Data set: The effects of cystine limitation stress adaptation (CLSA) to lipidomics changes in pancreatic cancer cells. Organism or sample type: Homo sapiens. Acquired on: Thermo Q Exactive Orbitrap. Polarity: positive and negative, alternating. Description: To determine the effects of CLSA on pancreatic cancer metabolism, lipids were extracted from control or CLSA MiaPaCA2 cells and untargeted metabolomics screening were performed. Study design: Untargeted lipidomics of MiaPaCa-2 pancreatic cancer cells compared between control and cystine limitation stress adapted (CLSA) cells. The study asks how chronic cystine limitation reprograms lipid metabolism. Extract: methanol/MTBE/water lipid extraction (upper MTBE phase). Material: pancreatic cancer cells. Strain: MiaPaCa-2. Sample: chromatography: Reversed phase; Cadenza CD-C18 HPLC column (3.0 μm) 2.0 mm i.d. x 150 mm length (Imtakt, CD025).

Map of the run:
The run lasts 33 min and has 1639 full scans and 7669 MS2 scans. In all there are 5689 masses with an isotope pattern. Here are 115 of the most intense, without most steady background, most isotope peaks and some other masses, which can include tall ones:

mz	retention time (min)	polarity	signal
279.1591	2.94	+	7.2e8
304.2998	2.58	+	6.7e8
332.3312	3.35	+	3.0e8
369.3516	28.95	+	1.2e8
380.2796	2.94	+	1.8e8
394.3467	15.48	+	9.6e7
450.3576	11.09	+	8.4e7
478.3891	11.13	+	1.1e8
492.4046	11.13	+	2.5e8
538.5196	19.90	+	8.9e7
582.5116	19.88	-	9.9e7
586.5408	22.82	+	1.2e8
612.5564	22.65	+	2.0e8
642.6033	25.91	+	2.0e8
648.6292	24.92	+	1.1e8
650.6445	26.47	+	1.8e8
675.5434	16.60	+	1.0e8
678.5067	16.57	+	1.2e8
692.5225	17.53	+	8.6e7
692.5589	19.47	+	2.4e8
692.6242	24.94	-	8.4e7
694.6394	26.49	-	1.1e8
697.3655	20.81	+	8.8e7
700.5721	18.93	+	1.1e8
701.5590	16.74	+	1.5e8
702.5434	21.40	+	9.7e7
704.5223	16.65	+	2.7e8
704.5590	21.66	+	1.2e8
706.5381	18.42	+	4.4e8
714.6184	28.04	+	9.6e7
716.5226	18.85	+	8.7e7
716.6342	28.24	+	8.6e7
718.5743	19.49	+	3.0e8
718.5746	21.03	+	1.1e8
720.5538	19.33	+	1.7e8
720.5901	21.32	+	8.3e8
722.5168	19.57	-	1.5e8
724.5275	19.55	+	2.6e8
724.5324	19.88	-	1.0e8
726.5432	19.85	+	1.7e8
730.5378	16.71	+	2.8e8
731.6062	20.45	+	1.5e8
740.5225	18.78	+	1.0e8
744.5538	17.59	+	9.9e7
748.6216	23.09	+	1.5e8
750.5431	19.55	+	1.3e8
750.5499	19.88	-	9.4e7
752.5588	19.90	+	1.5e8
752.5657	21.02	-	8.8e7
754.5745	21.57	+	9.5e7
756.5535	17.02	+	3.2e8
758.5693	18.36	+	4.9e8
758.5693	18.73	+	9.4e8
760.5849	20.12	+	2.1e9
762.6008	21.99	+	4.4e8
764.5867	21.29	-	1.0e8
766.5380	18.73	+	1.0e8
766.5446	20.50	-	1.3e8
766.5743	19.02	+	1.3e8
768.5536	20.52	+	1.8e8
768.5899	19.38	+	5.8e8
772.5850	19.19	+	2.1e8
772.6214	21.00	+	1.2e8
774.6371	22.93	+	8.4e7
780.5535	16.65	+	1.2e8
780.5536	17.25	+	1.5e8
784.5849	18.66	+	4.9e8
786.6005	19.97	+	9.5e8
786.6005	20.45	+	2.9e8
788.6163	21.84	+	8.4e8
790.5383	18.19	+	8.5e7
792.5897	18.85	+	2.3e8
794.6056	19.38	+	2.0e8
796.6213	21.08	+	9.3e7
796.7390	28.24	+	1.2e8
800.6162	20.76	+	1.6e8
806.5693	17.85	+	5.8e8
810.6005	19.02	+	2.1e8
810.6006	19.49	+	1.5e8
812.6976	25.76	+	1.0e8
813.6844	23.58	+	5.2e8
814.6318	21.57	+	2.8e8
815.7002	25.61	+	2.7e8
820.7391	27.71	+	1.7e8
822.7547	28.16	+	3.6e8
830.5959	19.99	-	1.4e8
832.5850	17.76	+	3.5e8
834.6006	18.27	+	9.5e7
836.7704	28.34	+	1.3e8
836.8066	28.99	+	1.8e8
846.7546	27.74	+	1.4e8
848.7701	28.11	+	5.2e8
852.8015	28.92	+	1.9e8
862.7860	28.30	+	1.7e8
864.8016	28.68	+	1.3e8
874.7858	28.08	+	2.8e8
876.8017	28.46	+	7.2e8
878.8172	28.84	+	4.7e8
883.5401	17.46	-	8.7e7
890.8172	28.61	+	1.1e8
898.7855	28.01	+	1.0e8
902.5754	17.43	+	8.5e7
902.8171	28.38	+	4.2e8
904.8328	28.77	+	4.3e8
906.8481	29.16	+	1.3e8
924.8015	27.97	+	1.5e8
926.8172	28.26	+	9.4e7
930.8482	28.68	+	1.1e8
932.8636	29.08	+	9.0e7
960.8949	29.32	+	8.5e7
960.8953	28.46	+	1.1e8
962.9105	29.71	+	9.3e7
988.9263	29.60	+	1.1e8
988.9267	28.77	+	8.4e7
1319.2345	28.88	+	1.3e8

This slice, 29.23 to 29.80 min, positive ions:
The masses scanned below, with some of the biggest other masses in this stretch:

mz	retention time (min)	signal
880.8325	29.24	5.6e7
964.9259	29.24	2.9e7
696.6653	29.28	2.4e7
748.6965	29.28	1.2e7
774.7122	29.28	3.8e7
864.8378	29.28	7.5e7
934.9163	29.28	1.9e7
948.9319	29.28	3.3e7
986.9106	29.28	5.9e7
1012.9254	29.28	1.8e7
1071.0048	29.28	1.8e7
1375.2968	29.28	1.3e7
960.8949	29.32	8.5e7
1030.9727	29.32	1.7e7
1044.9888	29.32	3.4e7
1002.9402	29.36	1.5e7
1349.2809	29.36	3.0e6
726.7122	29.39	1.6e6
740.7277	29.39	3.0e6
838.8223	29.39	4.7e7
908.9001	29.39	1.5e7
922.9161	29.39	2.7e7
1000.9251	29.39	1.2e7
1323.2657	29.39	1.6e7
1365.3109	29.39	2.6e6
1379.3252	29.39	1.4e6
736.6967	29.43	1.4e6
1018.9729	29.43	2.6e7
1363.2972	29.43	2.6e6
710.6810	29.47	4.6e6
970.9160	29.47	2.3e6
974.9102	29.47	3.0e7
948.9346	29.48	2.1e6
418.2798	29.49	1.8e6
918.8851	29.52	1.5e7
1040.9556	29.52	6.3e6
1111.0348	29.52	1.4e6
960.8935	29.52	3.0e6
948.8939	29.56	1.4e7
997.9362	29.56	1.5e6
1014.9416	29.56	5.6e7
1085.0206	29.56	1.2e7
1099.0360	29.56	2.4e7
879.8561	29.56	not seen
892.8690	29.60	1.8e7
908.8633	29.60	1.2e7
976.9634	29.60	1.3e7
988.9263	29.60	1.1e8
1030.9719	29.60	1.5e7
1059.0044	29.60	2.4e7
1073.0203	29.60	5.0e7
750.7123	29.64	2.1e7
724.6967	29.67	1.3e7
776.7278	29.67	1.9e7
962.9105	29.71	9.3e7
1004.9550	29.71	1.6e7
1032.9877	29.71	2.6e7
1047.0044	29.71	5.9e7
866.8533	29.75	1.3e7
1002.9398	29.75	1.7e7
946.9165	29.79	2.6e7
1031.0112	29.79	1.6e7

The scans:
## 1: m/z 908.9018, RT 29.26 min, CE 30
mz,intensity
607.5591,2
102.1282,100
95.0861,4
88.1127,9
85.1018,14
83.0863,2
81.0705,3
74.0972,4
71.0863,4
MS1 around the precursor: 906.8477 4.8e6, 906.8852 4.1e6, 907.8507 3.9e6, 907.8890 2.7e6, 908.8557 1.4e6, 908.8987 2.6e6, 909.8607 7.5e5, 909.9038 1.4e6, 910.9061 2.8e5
Fragments with one fitting formula: 102.1282 C6H16N+, 88.1127 C5H14N+, 85.1018 C6H13+.

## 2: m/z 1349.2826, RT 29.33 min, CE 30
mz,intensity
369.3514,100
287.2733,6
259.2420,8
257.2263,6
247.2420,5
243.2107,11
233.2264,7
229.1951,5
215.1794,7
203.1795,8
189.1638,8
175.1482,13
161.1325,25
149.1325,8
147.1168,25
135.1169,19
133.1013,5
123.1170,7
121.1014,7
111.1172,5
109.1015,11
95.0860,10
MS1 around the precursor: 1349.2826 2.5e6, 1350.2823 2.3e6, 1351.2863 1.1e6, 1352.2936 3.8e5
Fragments with one fitting formula: 161.1325 C12H17+, 149.1325 C11H17+, 147.1168 C11H15+, 135.1169 C10H15+, 123.1170 C9H15+, 121.1014 C9H13+, 111.1172 C8H15+, 109.1015 C8H13+, 95.0860 C7H11+.

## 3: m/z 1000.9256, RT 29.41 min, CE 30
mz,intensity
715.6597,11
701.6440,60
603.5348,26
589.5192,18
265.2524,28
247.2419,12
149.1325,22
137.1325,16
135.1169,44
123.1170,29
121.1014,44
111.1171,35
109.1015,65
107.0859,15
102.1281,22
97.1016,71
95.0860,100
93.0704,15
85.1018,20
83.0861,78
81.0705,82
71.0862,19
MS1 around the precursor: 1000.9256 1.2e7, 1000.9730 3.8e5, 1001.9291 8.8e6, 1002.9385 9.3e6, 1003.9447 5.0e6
Ion formula C64H122NO6+; adduct and structure open.
Peak assignments:
  71.0862: C5H11+
  81.0705: C6H9+
  83.0861: C6H11+
  85.1018: C6H13+
  93.0704: C7H9+
  95.0860: C7H11+
  97.1016: C7H13+
  107.0859: C8H11+
  109.1015: C8H13+
  111.1171: C8H15+
  121.1014: C9H13+
  123.1170: C9H15+
  135.1169: C10H15+
  137.1325: C10H17+
  149.1325: C11H17+
  247.2419: C18H31+
  265.2524: C18H33O+
  589.5192: C38H69O4+
  603.5348: C39H71O4+
  701.6440: C46H85O4+
  715.6597: C47H87O4+

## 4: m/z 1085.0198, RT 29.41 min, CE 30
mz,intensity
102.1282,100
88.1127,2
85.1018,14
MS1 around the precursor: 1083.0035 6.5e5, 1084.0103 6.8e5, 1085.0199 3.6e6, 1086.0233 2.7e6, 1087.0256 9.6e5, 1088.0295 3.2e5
Tentative composition C70H134NO6+. The call may need more than this one scan.
Peak assignments:
  85.1018: C6H13+

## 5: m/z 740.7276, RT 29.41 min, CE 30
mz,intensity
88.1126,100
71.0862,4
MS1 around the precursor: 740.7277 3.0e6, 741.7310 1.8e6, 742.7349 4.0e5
Tentative composition C50H94NO2+.
Peak assignments:
  71.0862: C5H11+

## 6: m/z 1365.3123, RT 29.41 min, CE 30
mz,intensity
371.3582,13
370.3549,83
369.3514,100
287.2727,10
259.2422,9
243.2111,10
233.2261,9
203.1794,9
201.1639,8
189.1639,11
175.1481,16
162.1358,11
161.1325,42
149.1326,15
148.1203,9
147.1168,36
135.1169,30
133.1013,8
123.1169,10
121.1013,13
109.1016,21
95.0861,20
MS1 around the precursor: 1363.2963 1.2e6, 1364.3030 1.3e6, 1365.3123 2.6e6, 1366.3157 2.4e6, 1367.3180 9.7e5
Fragments with one fitting formula: 161.1325 C12H17+, 149.1326 C11H17+, 147.1168 C11H15+, 135.1169 C10H15+, 133.1013 C10H13+, 123.1169 C9H15+, 121.1013 C9H13+, 109.1016 C8H13+, 95.0861 C7H11+.

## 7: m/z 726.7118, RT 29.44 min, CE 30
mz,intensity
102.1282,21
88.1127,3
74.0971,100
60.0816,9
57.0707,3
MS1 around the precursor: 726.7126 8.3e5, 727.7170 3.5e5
Precursor ion composition C49H92NO2+; no structure assigned.

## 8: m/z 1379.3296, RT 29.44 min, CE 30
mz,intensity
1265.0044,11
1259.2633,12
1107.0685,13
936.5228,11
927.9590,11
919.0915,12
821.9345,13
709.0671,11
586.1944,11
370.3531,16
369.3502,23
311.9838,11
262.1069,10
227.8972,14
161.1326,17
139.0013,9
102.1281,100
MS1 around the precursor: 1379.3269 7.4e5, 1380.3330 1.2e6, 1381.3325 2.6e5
Fragments with one fitting formula: 161.1326 C12H17+, 102.1281 C6H16N+.

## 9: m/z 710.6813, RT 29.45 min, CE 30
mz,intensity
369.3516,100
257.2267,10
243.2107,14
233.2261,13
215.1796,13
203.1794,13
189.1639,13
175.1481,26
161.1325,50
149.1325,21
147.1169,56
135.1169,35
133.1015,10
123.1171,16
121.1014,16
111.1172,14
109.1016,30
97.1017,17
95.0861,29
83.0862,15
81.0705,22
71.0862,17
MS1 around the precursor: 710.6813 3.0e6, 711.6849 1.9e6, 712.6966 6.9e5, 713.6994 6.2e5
Lipid: CE 21:1 (C48H84O2, [M+NH4]+).
Peak assignments:
  71.0862: C5H11+
  81.0705: C6H9+
  83.0862: C6H11+
  95.0861: C7H11+
  97.1017: C7H13+
  109.1016: C8H13+
  111.1172: C8H15+
  121.1014: C9H13+
  123.1171: C9H15+
  133.1015: C10H13+
  135.1169: C10H15+
  147.1169: C11H15+
  149.1325: C11H17+
  161.1325: C12H17+
  175.1481: C13H19+
  189.1639: C14H21+
  203.1794: C15H23+
  215.1796: C16H23+
  233.2261: C17H29+
  243.2107: C18H27+
  257.2267: C19H29+
  369.3516: C27H45+

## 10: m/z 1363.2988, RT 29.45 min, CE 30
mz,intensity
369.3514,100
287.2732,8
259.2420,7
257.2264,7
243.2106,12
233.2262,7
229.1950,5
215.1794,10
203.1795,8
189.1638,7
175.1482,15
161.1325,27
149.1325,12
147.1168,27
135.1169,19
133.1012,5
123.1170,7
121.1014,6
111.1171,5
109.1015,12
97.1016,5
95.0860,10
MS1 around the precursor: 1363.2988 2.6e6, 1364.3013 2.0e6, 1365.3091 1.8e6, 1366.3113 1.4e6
Fragments with one fitting formula: 161.1325 C12H17+, 149.1325 C11H17+, 147.1168 C11H15+, 135.1169 C10H15+, 133.1012 C10H13+, 123.1170 C9H15+, 121.1014 C9H13+, 111.1171 C8H15+, 109.1015 C8H13+, 97.1016 C7H13+, 95.0860 C7H11+.

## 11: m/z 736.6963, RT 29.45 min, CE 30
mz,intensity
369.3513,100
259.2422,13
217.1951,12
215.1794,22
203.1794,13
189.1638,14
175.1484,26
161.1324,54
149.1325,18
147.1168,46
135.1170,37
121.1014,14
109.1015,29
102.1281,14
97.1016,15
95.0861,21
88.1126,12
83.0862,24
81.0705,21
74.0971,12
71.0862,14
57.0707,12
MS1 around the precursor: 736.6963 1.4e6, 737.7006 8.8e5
Ion formula C50H90NO2+; adduct and structure open.
Peak assignments:
  57.0707: C4H9+
  71.0862: C5H11+
  81.0705: C6H9+
  83.0862: C6H11+
  95.0861: C7H11+
  97.1016: C7H13+
  109.1015: C8H13+
  121.1014: C9H13+
  135.1170: C10H15+
  147.1168: C11H15+
  149.1325: C11H17+
  161.1324: C12H17+
  175.1484: C13H19+
  189.1638: C14H21+
  203.1794: C15H23+
  215.1794: C16H23+
  217.1951: C16H25+
  259.2422: C19H31+
  369.3513: C27H45+

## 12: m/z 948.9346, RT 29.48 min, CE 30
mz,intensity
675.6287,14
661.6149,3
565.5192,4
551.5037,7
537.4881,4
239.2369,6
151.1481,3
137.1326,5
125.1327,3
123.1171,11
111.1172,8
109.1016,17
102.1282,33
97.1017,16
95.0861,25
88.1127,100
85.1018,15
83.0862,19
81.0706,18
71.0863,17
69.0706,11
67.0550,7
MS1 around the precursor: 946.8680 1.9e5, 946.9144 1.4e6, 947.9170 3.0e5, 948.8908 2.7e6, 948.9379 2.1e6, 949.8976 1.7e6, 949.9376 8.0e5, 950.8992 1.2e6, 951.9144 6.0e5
Fragments with one fitting formula: 137.1326 C10H17+, 123.1171 C9H15+, 111.1172 C8H15+, 109.1016 C8H13+, 102.1282 C6H16N+, 97.1017 C7H13+, 95.0861 C7H11+, 88.1127 C5H14N+, 85.1018 C6H13+, 83.0862 C6H11+, 81.0706 C6H9+, 71.0863 C5H11+, 69.0706 C5H9+, 67.0550 C5H7+. The spectrum may be mixed.

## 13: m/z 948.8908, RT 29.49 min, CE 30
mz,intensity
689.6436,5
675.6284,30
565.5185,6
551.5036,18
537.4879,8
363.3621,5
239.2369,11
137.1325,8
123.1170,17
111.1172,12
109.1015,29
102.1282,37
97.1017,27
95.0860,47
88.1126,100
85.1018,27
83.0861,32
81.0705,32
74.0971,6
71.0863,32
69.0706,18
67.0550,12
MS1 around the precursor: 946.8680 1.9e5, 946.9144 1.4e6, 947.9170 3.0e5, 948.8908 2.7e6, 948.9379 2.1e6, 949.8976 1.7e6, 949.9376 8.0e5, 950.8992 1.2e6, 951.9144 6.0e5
Ion formula C60H118NO6+; adduct and structure open. A better scan would help confirm this.
Peak assignments:
  67.0550: C5H7+
  69.0706: C5H9+
  71.0863: C5H11+
  81.0705: C6H9+
  83.0861: C6H11+
  85.1018: C6H13+
  95.0860: C7H11+
  97.1017: C7H13+
  109.1015: C8H13+
  111.1172: C8H15+
  123.1170: C9H15+
  137.1325: C10H17+
  239.2369: C16H31O+
  363.3621: C25H47O+
  537.4879: C34H65O4+
  551.5036: C35H67O4+
  565.5185: C36H69O4+
  675.6284: C44H83O4+
  689.6436: C45H85O4+

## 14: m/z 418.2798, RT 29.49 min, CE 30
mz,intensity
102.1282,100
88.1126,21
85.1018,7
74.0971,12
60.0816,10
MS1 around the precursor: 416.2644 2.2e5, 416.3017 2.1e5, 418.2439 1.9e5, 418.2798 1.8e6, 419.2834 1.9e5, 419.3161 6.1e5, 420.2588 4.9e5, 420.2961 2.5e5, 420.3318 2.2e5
Candidate ion formulas, none certain: C21H40NO7+, score 0.86. If C21H40NO7+: assigned product ions: 102.1282 C6H16N+, 88.1126 C5H14N+, 85.1018 C6H13+, 74.0971 C4H12N+, 60.0816 C3H10N+.

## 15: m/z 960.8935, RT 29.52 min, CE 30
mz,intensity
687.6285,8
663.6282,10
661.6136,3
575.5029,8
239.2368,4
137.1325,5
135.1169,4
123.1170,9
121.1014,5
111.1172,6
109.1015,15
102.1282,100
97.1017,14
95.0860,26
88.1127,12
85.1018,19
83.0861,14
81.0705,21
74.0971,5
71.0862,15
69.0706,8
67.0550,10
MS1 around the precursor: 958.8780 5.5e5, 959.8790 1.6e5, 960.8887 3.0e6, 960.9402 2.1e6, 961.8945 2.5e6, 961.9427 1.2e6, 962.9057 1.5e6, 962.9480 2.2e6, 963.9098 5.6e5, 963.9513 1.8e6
Ion formula C61H118NO6+; adduct and structure open.
Peak assignments:
  67.0550: C5H7+
  69.0706: C5H9+
  71.0862: C5H11+
  81.0705: C6H9+
  83.0861: C6H11+
  85.1018: C6H13+
  95.0860: C7H11+
  97.1017: C7H13+
  109.1015: C8H13+
  111.1172: C8H15+
  121.1014: C9H13+
  123.1170: C9H15+
  137.1325: C10H17+
  575.5029: C37H67O4+
  663.6282: C43H83O4+
  687.6285: C45H83O4+

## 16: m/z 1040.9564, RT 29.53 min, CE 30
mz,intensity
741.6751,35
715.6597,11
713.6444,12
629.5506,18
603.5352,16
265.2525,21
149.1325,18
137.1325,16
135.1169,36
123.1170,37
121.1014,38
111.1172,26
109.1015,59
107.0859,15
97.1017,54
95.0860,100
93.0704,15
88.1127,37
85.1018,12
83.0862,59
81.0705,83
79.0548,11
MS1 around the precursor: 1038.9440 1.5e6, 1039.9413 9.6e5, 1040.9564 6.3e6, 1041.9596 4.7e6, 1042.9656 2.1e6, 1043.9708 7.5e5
Ion formula C67H126NO6+; adduct and structure open. Class: Glycerolipids.
Peak assignments:
  79.0548: C6H7+
  81.0705: C6H9+
  83.0862: C6H11+
  85.1018: C6H13+
  93.0704: C7H9+
  95.0860: C7H11+
  97.1017: C7H13+
  107.0859: C8H11+
  109.1015: C8H13+
  111.1172: C8H15+
  121.1014: C9H13+
  123.1170: C9H15+
  135.1169: C10H15+
  137.1325: C10H17+
  149.1325: C11H17+
  265.2525: C18H33O+
  603.5352: C39H71O4+
  629.5506: C41H73O4+
  713.6444: C47H85O4+
  715.6597: C47H87O4+
  741.6751: C49H89O4+

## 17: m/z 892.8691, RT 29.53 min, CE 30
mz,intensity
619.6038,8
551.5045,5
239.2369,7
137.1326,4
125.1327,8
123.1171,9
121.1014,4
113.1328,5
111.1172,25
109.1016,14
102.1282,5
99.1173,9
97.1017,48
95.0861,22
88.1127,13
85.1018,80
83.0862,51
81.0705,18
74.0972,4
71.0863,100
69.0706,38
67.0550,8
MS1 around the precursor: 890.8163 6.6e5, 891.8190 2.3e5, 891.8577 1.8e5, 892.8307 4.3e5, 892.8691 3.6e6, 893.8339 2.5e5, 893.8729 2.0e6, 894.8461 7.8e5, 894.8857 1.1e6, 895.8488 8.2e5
Tentative composition C57H114NO5+.
Peak assignments:
  67.0550: C5H7+
  69.0706: C5H9+
  71.0863: C5H11+
  81.0705: C6H9+
  83.0862: C6H11+
  85.1018: C6H13+
  95.0861: C7H11+
  97.1017: C7H13+
  99.1173: C7H15+
  109.1016: C8H13+
  111.1172: C8H15+
  113.1328: C8H17+
  121.1014: C9H13+
  123.1171: C9H15+
  125.1327: C9H17+
  137.1326: C10H17+
  239.2369: C16H31O+
  551.5045: C35H67O4+
  619.6038: C41H79O3+

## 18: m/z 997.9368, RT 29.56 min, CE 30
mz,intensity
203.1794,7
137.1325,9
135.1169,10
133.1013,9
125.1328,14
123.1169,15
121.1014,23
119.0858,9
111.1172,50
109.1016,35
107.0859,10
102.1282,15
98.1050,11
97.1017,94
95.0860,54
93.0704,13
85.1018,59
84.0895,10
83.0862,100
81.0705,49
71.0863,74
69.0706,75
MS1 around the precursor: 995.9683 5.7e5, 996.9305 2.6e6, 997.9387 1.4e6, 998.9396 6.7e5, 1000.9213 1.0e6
Fragments with one fitting formula: 137.1325 C10H17+, 135.1169 C10H15+, 133.1013 C10H13+, 125.1328 C9H17+, 123.1169 C9H15+, 121.1014 C9H13+, 119.0858 C9H11+, 111.1172 C8H15+, 109.1016 C8H13+, 107.0859 C8H11+, 102.1282 C6H16N+, 97.1017 C7H13+, 95.0860 C7H11+, 93.0704 C7H9+, 85.1018 C6H13+, 83.0862 C6H11+, 81.0705 C6H9+, 71.0863 C5H11+, 69.0706 C5H9+.

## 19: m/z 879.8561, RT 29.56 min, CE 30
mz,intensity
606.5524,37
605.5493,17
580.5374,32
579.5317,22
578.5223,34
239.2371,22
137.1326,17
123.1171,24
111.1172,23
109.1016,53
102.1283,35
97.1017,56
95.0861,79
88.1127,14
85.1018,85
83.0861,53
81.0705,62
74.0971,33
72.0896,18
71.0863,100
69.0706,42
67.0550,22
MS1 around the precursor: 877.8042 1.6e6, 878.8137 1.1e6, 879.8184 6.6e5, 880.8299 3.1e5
Fragments with one fitting formula: 137.1326 C10H17+, 123.1171 C9H15+, 111.1172 C8H15+, 109.1016 C8H13+, 102.1283 C6H16N+, 97.1017 C7H13+, 95.0861 C7H11+, 88.1127 C5H14N+, 85.1018 C6H13+, 83.0861 C6H11+, 81.0705 C6H9+, 74.0971 C4H12N+, 71.0863 C5H11+, 69.0706 C5H9+, 67.0550 C5H7+.

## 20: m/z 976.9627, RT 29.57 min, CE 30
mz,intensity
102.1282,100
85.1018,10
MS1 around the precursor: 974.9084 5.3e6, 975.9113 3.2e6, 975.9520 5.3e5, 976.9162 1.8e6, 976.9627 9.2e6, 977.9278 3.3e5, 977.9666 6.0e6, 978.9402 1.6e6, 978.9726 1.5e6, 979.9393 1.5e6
Fragments with one fitting formula: 102.1282 C6H16N+, 85.1018 C6H13+.

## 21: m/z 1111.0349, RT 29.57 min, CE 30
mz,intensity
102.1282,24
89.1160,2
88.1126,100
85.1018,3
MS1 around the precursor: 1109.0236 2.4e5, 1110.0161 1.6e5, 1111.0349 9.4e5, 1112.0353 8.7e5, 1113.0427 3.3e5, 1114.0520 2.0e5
Fragments with one fitting formula: 102.1282 C6H16N+, 88.1126 C5H14N+.

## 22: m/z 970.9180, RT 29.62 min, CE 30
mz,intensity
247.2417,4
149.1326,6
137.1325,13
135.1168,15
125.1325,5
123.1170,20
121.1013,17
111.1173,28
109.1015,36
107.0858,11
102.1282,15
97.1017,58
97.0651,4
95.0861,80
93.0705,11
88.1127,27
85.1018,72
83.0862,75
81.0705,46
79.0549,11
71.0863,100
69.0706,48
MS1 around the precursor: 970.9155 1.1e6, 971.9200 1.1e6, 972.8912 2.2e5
Tentative composition C63H120NO5+.
Peak assignments:
  69.0706: C5H9+
  71.0863: C5H11+
  79.0549: C6H7+
  81.0705: C6H9+
  83.0862: C6H11+
  85.1018: C6H13+
  93.0705: C7H9+
  95.0861: C7H11+
  97.1017: C7H13+
  107.0858: C8H11+
  109.1015: C8H13+
  111.1173: C8H15+
  121.1013: C9H13+
  123.1170: C9H15+
  125.1325: C9H17+
  135.1168: C10H15+
  137.1325: C10H17+
  149.1326: C11H17+
  247.2417: C18H31+

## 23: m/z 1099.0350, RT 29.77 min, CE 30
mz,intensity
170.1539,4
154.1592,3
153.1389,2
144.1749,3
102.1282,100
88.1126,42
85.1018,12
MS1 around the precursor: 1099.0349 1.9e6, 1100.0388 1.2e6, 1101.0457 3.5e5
Fragments with one fitting formula: 102.1282 C6H16N+, 88.1126 C5H14N+, 85.1018 C6H13+.

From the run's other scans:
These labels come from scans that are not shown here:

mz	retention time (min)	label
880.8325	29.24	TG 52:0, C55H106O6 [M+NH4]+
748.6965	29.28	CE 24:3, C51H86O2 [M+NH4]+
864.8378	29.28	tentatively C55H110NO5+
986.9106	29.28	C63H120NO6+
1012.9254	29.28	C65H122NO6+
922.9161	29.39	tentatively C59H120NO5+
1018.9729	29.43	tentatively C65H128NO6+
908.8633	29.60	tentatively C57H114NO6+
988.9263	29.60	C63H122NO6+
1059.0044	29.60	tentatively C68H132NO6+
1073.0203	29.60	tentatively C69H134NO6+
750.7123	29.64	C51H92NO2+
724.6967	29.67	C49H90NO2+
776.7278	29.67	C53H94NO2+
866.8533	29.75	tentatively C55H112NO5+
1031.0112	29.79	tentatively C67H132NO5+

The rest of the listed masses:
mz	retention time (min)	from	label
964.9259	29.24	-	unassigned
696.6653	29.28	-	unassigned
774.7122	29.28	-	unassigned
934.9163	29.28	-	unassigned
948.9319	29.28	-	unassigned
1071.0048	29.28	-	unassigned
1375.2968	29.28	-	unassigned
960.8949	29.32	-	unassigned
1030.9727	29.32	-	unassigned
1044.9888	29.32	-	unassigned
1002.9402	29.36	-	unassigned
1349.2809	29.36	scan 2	unassigned
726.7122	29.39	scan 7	C49H92NO2+
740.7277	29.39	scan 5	tentatively C50H94NO2+
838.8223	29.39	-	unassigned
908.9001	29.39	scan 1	unassigned
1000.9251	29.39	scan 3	C64H122NO6+
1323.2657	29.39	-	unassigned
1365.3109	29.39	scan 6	unassigned
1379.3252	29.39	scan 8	unassigned
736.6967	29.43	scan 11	C50H90NO2+
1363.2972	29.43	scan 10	unassigned
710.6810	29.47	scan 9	CE 21:1, C48H84O2 [M+NH4]+
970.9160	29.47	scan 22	tentatively C63H120NO5+
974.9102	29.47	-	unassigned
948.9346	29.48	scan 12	unassigned
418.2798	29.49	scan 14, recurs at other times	unassigned (perhaps background, or a peak's tail)
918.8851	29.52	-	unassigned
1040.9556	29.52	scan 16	C67H126NO6+
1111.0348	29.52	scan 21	unassigned
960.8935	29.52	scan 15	C61H118NO6+
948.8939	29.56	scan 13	probably C60H118NO6+
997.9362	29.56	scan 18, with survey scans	probably an isotope peak of 996.9312
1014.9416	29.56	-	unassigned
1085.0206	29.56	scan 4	tentatively C70H134NO6+
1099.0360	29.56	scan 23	unassigned
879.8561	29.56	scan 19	unassigned
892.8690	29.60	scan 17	tentatively C57H114NO5+
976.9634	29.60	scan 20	unassigned
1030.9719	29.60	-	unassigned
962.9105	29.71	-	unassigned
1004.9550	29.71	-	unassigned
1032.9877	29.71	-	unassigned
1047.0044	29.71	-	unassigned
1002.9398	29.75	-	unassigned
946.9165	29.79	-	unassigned